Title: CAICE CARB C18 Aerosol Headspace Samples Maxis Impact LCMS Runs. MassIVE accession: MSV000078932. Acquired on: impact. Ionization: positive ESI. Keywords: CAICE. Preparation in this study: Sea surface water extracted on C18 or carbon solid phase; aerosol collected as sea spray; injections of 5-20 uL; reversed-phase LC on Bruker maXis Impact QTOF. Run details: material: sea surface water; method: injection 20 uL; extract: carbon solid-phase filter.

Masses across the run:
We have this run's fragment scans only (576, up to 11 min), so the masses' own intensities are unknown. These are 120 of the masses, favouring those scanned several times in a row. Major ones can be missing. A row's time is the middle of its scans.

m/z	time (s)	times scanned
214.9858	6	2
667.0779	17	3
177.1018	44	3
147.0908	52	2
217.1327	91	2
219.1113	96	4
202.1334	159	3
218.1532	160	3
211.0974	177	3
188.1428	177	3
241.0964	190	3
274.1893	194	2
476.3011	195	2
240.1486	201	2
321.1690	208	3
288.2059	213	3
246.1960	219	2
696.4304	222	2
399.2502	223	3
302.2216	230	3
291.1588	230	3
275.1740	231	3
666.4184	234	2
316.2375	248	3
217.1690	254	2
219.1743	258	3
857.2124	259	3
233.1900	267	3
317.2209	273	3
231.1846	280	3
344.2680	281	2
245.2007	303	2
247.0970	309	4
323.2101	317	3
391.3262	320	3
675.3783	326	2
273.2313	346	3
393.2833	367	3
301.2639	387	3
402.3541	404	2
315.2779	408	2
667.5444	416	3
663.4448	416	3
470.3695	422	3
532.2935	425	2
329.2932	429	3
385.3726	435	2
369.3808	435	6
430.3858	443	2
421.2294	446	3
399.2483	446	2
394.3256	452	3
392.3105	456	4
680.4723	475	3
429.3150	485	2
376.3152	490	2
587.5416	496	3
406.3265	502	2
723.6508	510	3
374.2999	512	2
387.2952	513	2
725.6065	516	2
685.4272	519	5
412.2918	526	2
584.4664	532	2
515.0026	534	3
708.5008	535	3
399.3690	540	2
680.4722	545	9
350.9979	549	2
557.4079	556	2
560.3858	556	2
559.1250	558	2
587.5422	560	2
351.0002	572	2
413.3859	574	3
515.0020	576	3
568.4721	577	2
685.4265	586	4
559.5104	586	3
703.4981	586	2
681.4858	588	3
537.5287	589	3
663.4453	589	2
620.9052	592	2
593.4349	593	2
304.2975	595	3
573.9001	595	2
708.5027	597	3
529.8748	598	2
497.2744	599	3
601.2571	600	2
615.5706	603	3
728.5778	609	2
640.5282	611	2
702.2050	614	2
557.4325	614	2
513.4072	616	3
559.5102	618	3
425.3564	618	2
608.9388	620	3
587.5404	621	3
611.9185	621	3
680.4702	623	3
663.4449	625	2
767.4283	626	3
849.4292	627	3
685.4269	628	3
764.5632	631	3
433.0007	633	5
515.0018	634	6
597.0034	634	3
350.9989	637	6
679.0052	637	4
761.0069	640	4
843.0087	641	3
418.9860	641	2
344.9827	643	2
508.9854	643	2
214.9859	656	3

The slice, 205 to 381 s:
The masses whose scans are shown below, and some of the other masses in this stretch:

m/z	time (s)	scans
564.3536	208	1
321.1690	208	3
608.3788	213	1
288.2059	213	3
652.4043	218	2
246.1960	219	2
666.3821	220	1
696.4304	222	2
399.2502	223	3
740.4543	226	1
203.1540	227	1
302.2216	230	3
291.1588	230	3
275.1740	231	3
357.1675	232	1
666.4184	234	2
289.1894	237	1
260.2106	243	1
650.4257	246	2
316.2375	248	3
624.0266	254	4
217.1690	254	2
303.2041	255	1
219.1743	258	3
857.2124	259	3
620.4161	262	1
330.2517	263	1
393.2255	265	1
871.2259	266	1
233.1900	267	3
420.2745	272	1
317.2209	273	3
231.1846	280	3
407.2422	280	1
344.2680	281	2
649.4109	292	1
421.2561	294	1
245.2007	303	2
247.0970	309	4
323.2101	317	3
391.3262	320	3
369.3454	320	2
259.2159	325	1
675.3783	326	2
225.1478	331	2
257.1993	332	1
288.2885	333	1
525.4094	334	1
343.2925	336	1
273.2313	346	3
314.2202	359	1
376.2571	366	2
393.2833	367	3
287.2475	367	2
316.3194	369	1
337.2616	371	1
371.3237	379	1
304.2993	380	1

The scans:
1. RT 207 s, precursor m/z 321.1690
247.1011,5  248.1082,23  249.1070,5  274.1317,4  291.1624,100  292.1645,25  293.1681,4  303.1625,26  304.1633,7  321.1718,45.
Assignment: Reads as metal adduct ion.

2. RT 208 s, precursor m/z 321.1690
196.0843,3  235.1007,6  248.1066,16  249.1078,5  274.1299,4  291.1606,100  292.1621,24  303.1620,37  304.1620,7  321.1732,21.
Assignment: Reads as metal adduct ion.

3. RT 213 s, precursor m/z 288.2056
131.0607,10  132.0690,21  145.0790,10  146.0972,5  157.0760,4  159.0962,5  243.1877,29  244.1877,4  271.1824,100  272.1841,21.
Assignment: C17H26N3O+; most likely C17H25N3O as [M+H]+. No structure assigned.
Candidates for C17H25N3O [M+H]+, with the chance of each:
  NC(=O)CCCCCCCCCc1nc2ccccc2[nH]1 (in silico) (0.14)
  something else (0.86)
Peak formulas, by exact mass:
  131.0607 C8H7N2+
  146.0972 C10H12N+
  157.0760 C10H9N2+
  243.1877 C16H23N2+ (CH3NO lost)
  271.1824 C17H23N2O+ (NH3 lost)

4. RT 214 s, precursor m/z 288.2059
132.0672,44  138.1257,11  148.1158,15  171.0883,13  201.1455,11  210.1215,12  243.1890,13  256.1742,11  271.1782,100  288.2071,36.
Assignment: Best ion formula, uncertain: C17H26N3O+.
Peak formulas, by exact mass:
  271.1782 C17H23N2O+ (NH3 lost)
  288.2071 C17H26N3O+ (precursor)

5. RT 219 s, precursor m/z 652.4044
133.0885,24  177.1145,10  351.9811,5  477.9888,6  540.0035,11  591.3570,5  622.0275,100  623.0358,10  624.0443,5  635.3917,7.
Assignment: Best ion formula, uncertain: C28H62NO15+. A better scan would help confirm this. Much of the strong signal is not assigned to this ion.

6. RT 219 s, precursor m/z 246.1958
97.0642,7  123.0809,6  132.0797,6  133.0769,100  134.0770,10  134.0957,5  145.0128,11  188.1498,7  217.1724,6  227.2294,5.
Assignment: Candidate ion formulas, none certain: C15H24N3+ 0.25.

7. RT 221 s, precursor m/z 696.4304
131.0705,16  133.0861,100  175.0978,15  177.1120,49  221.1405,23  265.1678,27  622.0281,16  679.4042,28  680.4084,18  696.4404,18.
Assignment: Best ion formula, uncertain: C30H66NO16+. Class: Organooxygen compounds.
Peak formulas, by exact mass:
  131.0705 C6H11O3+
  133.0861 C6H13O3+
  175.0978 C8H15O4+
  177.1120 C8H17O4+
  679.4042 C30H63O16+ (NH3 lost)
  680.4084 C29H62NO16+ (CH4 lost)
  696.4404 C30H66NO16+ (precursor)

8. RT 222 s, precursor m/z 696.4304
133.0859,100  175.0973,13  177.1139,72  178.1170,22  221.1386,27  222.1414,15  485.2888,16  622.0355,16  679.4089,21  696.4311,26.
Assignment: Likely HO-PEG15-OH, OCCOCCOCCOCCOCCOCCOCCOCCOCCOCCOCCOCCOCCOCCOCCO (C30H62O16, [M+NH4]+).
Candidates for C30H62O16 [M+NH4]+, with the chance of each:
  HO-PEG15-OH, OCCOCCOCCOCCOCCOCCOCCOCCOCCOCCOCCOCCOCCOCCOCCO (0.85)
  something else (0.15)
Peak formulas, by exact mass:
  133.0859 C6H13O3+ (*CCOCCOCCO)
  175.0973 C8H15O4+
  177.1139 C8H17O4+ (*CCOCCOCCOCCO)
  221.1386 C10H21O5+ (*CCOCCOCCOCCOCCO)
  679.4089 C30H63O16+ (NH3 lost)
  696.4311 C30H66NO16+ (precursor)

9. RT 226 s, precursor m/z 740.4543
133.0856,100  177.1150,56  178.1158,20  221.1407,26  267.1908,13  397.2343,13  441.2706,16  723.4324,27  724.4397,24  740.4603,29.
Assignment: Best ion formula, uncertain: C32H70NO17+.
Peak formulas, by exact mass:
  133.0856 C6H13O3+
  397.2343 C25H33O4+
  723.4324 C32H67O17+ (NH3 lost)
  724.4397 C31H66NO17+ (CH4 lost)
  740.4603 C32H70NO17+ (precursor)

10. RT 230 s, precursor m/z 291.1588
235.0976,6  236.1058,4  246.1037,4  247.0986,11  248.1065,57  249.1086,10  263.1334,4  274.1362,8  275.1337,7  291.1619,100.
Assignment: C18H19N4+; most likely C18H18N4 as [M+H]+. No structure assigned.
Candidates for C18H18N4 [M+H]+, with the chance of each:
  spiro[1,3-dihydroimidazo[4,5-b]phenazine-2,1'-cyclohexane], c1ccc2nc3cc4c(cc3nc2c1)NC1(CCCCC1)N4 (0.23)
  something else (0.77)
Peak formulas, by exact mass:
  235.0976 C14H11N4+ (C4H8 lost)
  246.1037 C16H12N3+ (C2H7N lost)
  247.0986 C15H11N4+ (C3H8 lost)
  274.1362 C18H16N3+ (NH3 lost)
  291.1619 C18H19N4+ (precursor)

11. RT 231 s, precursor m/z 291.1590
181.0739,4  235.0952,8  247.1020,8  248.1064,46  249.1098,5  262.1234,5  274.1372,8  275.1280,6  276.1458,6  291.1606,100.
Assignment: C18H19N4+; most likely C18H18N4 as [M+H]+. No structure assigned. A better scan would help confirm this.
Candidates for C18H18N4 [M+H]+, with the chance of each:
  spiro[1,3-dihydroimidazo[4,5-b]phenazine-2,1'-cyclohexane], c1ccc2nc3cc4c(cc3nc2c1)NC1(CCCCC1)N4 (0.19)
  something else (0.81)
Peak formulas, by exact mass:
  181.0739 C12H9N2+
  235.0952 C14H11N4+ (C4H8 lost)
  275.1280 C17H15N4+ (CH4 lost)
  291.1606 C18H19N4+ (precursor)

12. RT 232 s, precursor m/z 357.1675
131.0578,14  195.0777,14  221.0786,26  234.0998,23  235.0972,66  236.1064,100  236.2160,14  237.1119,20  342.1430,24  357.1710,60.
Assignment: Best ion formula, uncertain: C21H25O5+.
Peak formulas, by exact mass:
  221.0786 C12H13O4+
  235.0972 C13H15O4+
  357.1710 C21H25O5+ (precursor)

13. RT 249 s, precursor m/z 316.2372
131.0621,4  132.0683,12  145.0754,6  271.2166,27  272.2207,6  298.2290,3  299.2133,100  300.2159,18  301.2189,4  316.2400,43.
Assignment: C19H30N3O+; most likely C19H29N3O as [M+H]+. No structure assigned.
Candidates for C19H29N3O [M+H]+, with the chance of each:
  NC(=O)CCCCCCCCCCCc1nc2ccccc2[nH]1 (in silico) (0.21)
  something else (0.79)
Peak formulas, by exact mass:
  145.0754 C9H9N2+
  271.2166 C18H27N2+ (CH3NO lost)
  299.2133 C19H27N2O+ (NH3 lost)
  316.2400 C19H30N3O+ (precursor)

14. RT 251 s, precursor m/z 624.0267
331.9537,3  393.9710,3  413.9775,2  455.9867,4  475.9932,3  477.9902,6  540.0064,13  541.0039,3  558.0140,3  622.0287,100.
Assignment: Reads as inorganic or metal-containing ion. A better scan would help confirm this.

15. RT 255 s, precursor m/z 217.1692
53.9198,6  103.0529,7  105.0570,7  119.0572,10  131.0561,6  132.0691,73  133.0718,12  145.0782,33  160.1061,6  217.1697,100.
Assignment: C14H21N2+; most likely C14H20N2 as [M+H]+. No structure assigned. A better scan would help confirm this.
Peak formulas, by exact mass:
  103.0529 C8H7+
  217.1697 C14H21N2+ (precursor)

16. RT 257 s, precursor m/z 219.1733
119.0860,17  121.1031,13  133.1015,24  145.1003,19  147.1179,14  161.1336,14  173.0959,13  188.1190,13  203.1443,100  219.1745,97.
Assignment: Ion formula C15H23O+; adduct and structure open.
Peak formulas, by exact mass:
  119.0860 C9H11+
  121.1031 C9H13+ (C6H10O lost)
  133.1015 C10H13+ (C5H10O lost)
  145.1003 C11H13+ (C4H10O lost)
  147.1179 C11H15+ (C4H8O lost)
  161.1336 C12H17+ (C3H6O lost)
  203.1443 C14H19O+ (CH4 lost)
  219.1745 C15H23O+ (precursor)

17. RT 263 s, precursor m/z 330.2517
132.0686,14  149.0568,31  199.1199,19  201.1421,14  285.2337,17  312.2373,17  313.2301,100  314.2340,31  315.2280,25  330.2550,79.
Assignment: Candidate ion formulas, none certain: C20H32N3O+ 0.68. Top candidate: [M+H]+ of C20H31N3O. If C20H32N3O+: fragment formulas: 313.2301 C20H29N2O+, 285.2337 C19H29N2+. Precursor loses CH3NO to 285.2337.

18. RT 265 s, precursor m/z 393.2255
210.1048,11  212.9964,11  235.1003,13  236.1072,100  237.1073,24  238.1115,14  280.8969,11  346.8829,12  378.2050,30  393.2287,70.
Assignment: Best ion formula, uncertain: C23H29N4O2+.
Candidates for C23H28N4O2 [M+H]+, with the chance of each:
  CCCC(O)N(Cc1c(-c2ccc(OC)cc2)[nH]c2ccccc12)C1=NCCN1 (0.38)
  CCC(C)(O)N(Cc1c(-c2ccc(OC)cc2)[nH]c2ccccc12)C1=NCCN1 (0.07)
  something else (0.55)
Peak formulas, by exact mass:
  235.1003 C14H11N4+
  236.1072 C16H14NO+
  393.2287 C23H29N4O2+ (precursor)

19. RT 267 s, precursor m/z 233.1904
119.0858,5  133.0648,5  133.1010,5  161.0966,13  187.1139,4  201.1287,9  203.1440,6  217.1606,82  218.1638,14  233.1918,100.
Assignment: C16H25O+; most likely C16H24O as [M+H]+. No structure assigned.
Candidates for C16H24O [M+H]+, with the chance of each:
  1-(3,5-ditert-butylphenyl)ethanone, CC(=O)c1cc(C(C)(C)C)cc(C(C)(C)C)c1 (0.10)
  something else (0.90)
Peak formulas, by exact mass:
  119.0858 C9H11+
  133.0648 C9H9O+
  133.1010 C10H13+
  161.0966 C11H13O+ (C5H12 lost)
  203.1440 C14H19O+ (C2H6 lost)
  217.1606 C15H21O+ (CH4 lost)
  233.1918 C16H25O+ (precursor)

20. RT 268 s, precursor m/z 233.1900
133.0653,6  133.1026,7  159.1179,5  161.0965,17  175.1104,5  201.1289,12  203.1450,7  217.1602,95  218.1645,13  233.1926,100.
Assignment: C16H25O+; most likely C16H24O as [M+H]+. No structure assigned.
Candidates for C16H24O [M+H]+, with the chance of each:
  1-(3,5-ditert-butylphenyl)ethanone, CC(=O)c1cc(C(C)(C)C)cc(C(C)(C)C)c1 (0.10)
  something else (0.90)
Peak formulas, by exact mass:
  133.0653 C9H9O+
  133.1026 C10H13+
  159.1179 C12H15+ (C4H10O lost)
  161.0965 C11H13O+ (C5H12 lost)
  175.1104 C12H15O+ (C4H10 lost)
  203.1450 C14H19O+ (C2H6 lost)
  217.1602 C15H21O+ (CH4 lost)
  233.1926 C16H25O+ (precursor)

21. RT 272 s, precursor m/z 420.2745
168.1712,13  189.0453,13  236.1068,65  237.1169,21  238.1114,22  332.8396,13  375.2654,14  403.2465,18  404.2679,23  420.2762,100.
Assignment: Precursor loses NH3 to 403.2465.

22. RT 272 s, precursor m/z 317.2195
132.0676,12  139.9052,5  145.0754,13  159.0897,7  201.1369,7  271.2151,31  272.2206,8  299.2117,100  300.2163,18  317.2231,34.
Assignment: C19H29N2O2+; most likely C19H28N2O2 as [M+H]+. No structure assigned.
Candidates for C19H28N2O2 [M+H]+, with the chance of each:
  O=C(O)CCCCCCCCCCCc1nc2ccccc2[nH]1 (in silico) (0.22)
  something else (0.78)
Peak formulas, by exact mass:
  145.0754 C9H9N2+
  201.1369 C13H17N2+
  271.2151 C18H27N2+ (CH2O2 lost)
  299.2117 C19H27N2O+ (H2O lost)
  317.2231 C19H29N2O2+ (precursor)

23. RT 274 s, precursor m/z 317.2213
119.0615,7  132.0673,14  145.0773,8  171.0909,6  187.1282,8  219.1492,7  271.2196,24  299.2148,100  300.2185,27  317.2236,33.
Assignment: C19H29N2O2+; most likely C19H28N2O2 as [M+H]+. No structure assigned.
Peak formulas, by exact mass:
  119.0615 C7H7N2+
  145.0773 C9H9N2+
  171.0909 C11H11N2+
  219.1492 C13H19N2O+ (C6H10O lost)
  271.2196 C18H27N2+ (CH2O2 lost)
  299.2148 C19H27N2O+ (H2O lost)
  317.2236 C19H29N2O2+ (precursor)

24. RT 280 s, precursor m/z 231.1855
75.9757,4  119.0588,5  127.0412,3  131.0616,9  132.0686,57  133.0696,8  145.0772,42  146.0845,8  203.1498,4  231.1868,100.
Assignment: [M+H]+ of C15H22N2; best candidate, uncertain: 2-octyl-1H-benzimidazole, CCCCCCCCc1nc2ccccc2[nH]1. Class: Benzimidazoles.
Candidates for C15H22N2 [M+H]+, with the chance of each:
  2-octyl-1H-benzimidazole, CCCCCCCCc1nc2ccccc2[nH]1 (0.65)
  something else (0.35)
Peak formulas, by exact mass:
  119.0588 C7H7N2+
  131.0616 C8H7N2+
  145.0772 C9H9N2+ (C6H14 lost)
  231.1868 C15H23N2+ (precursor)

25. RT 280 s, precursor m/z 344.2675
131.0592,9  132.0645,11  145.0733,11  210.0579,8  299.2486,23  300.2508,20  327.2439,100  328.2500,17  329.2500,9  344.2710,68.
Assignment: Candidate ion formulas, none certain: C21H34N3O+ 0.89. Top candidate: [M+H]+ of C21H33N3O. If C21H34N3O+: fragment formulas: 327.2439 C21H31N2O+, 299.2486 C20H31N2+, 131.0592 C8H7N2+. Precursor loses NH3 to 327.2439, CH3NO to 299.2486.

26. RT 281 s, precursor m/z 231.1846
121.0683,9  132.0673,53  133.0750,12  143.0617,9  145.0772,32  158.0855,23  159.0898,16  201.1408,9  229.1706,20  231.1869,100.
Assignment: Best ion formula, uncertain: C15H23N2+.
Peak formulas, by exact mass:
  133.0750 C8H9N2+ (C7H14 lost)
  145.0772 C9H9N2+ (C6H14 lost)
  159.0898 C10H11N2+ (C5H12 lost)
  201.1408 C13H17N2+ (C2H6 lost)
  231.1869 C15H23N2+ (precursor)

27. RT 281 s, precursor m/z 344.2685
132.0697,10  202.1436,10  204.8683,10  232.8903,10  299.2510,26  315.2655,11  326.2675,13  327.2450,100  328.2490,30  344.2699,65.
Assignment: Candidate ion formulas, none certain: C21H34N3O+ 0.91. Top candidate: [M+H]+ of C21H33N3O. If C21H34N3O+: peaks explained: 327.2450 C21H31N2O+, 299.2510 C20H31N2+. Precursor loses NH3 to 327.2450, CH3NO to 299.2510.

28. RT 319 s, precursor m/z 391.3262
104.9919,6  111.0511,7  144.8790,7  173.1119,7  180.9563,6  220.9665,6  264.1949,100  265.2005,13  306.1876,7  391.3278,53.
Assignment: Best ion formula, uncertain: C22H44N2NaO2+. This ion alone may not settle the call.
Peak formulas, by exact mass:
  111.0511 C3H8N2NaO+
  264.1949 C14H27NNaO2+
  391.3278 C22H44N2NaO2+ (precursor)

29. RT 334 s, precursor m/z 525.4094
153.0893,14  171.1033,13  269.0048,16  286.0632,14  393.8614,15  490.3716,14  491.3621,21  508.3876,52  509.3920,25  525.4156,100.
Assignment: Precursor loses NH3 to 508.3876, H2O + NH3 to 490.3716.

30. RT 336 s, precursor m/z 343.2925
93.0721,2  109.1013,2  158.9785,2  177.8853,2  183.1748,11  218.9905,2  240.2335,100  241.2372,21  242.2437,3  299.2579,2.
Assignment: Ion formula C19H39N2O3+; adduct and structure open. Class: Carboxylic acids and derivatives.
Peak formulas, by exact mass:
  183.1748 C12H23O+
  240.2335 C15H30NO+

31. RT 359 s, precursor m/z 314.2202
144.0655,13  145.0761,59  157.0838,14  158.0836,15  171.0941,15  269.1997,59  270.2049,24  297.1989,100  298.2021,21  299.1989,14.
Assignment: Candidate ion formulas, none certain: C19H28N3O+ 0.18. Precursor loses CH3NO to 269.1997.

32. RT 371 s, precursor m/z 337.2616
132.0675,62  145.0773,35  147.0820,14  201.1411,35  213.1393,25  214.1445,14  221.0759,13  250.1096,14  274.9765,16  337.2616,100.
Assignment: Unknown.

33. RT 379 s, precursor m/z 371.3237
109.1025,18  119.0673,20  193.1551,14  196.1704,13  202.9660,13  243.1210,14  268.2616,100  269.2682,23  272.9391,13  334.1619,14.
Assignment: Candidate ion formulas, none certain: C21H43N2O3+ 0.23. Fragments with one fitting formula: 109.1025 C8H13+.

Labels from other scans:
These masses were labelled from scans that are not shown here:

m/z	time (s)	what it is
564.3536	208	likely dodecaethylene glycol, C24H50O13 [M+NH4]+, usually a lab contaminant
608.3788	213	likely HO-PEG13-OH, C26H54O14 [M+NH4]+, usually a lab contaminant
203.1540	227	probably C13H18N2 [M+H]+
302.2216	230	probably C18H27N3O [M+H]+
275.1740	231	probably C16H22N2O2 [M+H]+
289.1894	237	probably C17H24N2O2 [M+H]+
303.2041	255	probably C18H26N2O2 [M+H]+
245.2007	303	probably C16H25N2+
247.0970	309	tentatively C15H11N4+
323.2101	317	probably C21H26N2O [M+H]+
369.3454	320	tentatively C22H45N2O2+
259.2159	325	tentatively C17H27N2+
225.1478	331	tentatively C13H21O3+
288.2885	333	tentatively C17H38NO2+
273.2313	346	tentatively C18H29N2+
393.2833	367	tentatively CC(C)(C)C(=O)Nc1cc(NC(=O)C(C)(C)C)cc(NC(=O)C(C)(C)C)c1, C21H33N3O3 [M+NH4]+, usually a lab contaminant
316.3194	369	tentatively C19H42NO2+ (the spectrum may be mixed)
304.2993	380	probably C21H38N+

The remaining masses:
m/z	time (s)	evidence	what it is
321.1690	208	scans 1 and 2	probably a metal adduct ion
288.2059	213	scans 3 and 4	probably C17H25N3O [M+H]+
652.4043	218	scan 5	tentatively C28H62NO15+ (the spectrum may be mixed), in a PEG-type series, so probably a contaminant
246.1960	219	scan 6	unknown
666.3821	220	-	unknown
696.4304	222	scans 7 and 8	likely HO-PEG15-OH, C30H62O16 [M+NH4]+, usually a lab contaminant
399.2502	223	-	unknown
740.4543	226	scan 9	tentatively C32H70NO17+, in a PEG-type series, so probably a contaminant
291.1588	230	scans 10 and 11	probably C18H18N4 [M+H]+
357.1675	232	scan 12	tentatively C21H25O5+
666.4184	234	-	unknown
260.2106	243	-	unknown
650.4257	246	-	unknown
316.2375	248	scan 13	probably C19H29N3O [M+H]+
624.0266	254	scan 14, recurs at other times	probably an inorganic or metal-containing ion (perhaps background, or a peak's tail)
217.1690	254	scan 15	probably C14H20N2 [M+H]+
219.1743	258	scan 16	C15H23O+
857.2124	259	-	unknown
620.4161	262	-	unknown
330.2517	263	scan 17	unknown
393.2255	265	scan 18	tentatively C23H29N4O2+
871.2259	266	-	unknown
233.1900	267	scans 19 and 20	probably C16H24O [M+H]+
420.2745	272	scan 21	unknown
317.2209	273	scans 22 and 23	probably C19H28N2O2 [M+H]+
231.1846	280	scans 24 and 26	tentatively 2-octyl-1H-benzimidazole, C15H22N2 [M+H]+
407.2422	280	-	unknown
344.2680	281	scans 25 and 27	unknown
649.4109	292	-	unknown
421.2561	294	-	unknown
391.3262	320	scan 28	tentatively C22H44N2NaO2+
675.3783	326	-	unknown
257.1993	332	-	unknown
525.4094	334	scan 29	unknown
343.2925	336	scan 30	C19H39N2O3+
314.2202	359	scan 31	unknown
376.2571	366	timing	probably [M+H]+ of the molecule that gives 393.2833 (C21H33N3O3), usually a lab contaminant
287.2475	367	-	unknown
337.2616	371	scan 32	unknown
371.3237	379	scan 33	unknown

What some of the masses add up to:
- At 367 s, 2 masses probably come from one molecule, tentatively CC(C)(C)C(=O)Nc1cc(NC(=O)C(C)(C)C)cc(NC(=O)C(C)(C)C)c1 (C21H33N3O3), usually a lab contaminant: 393.2833 [M+NH4]+ and 376.2571 [M+H]+.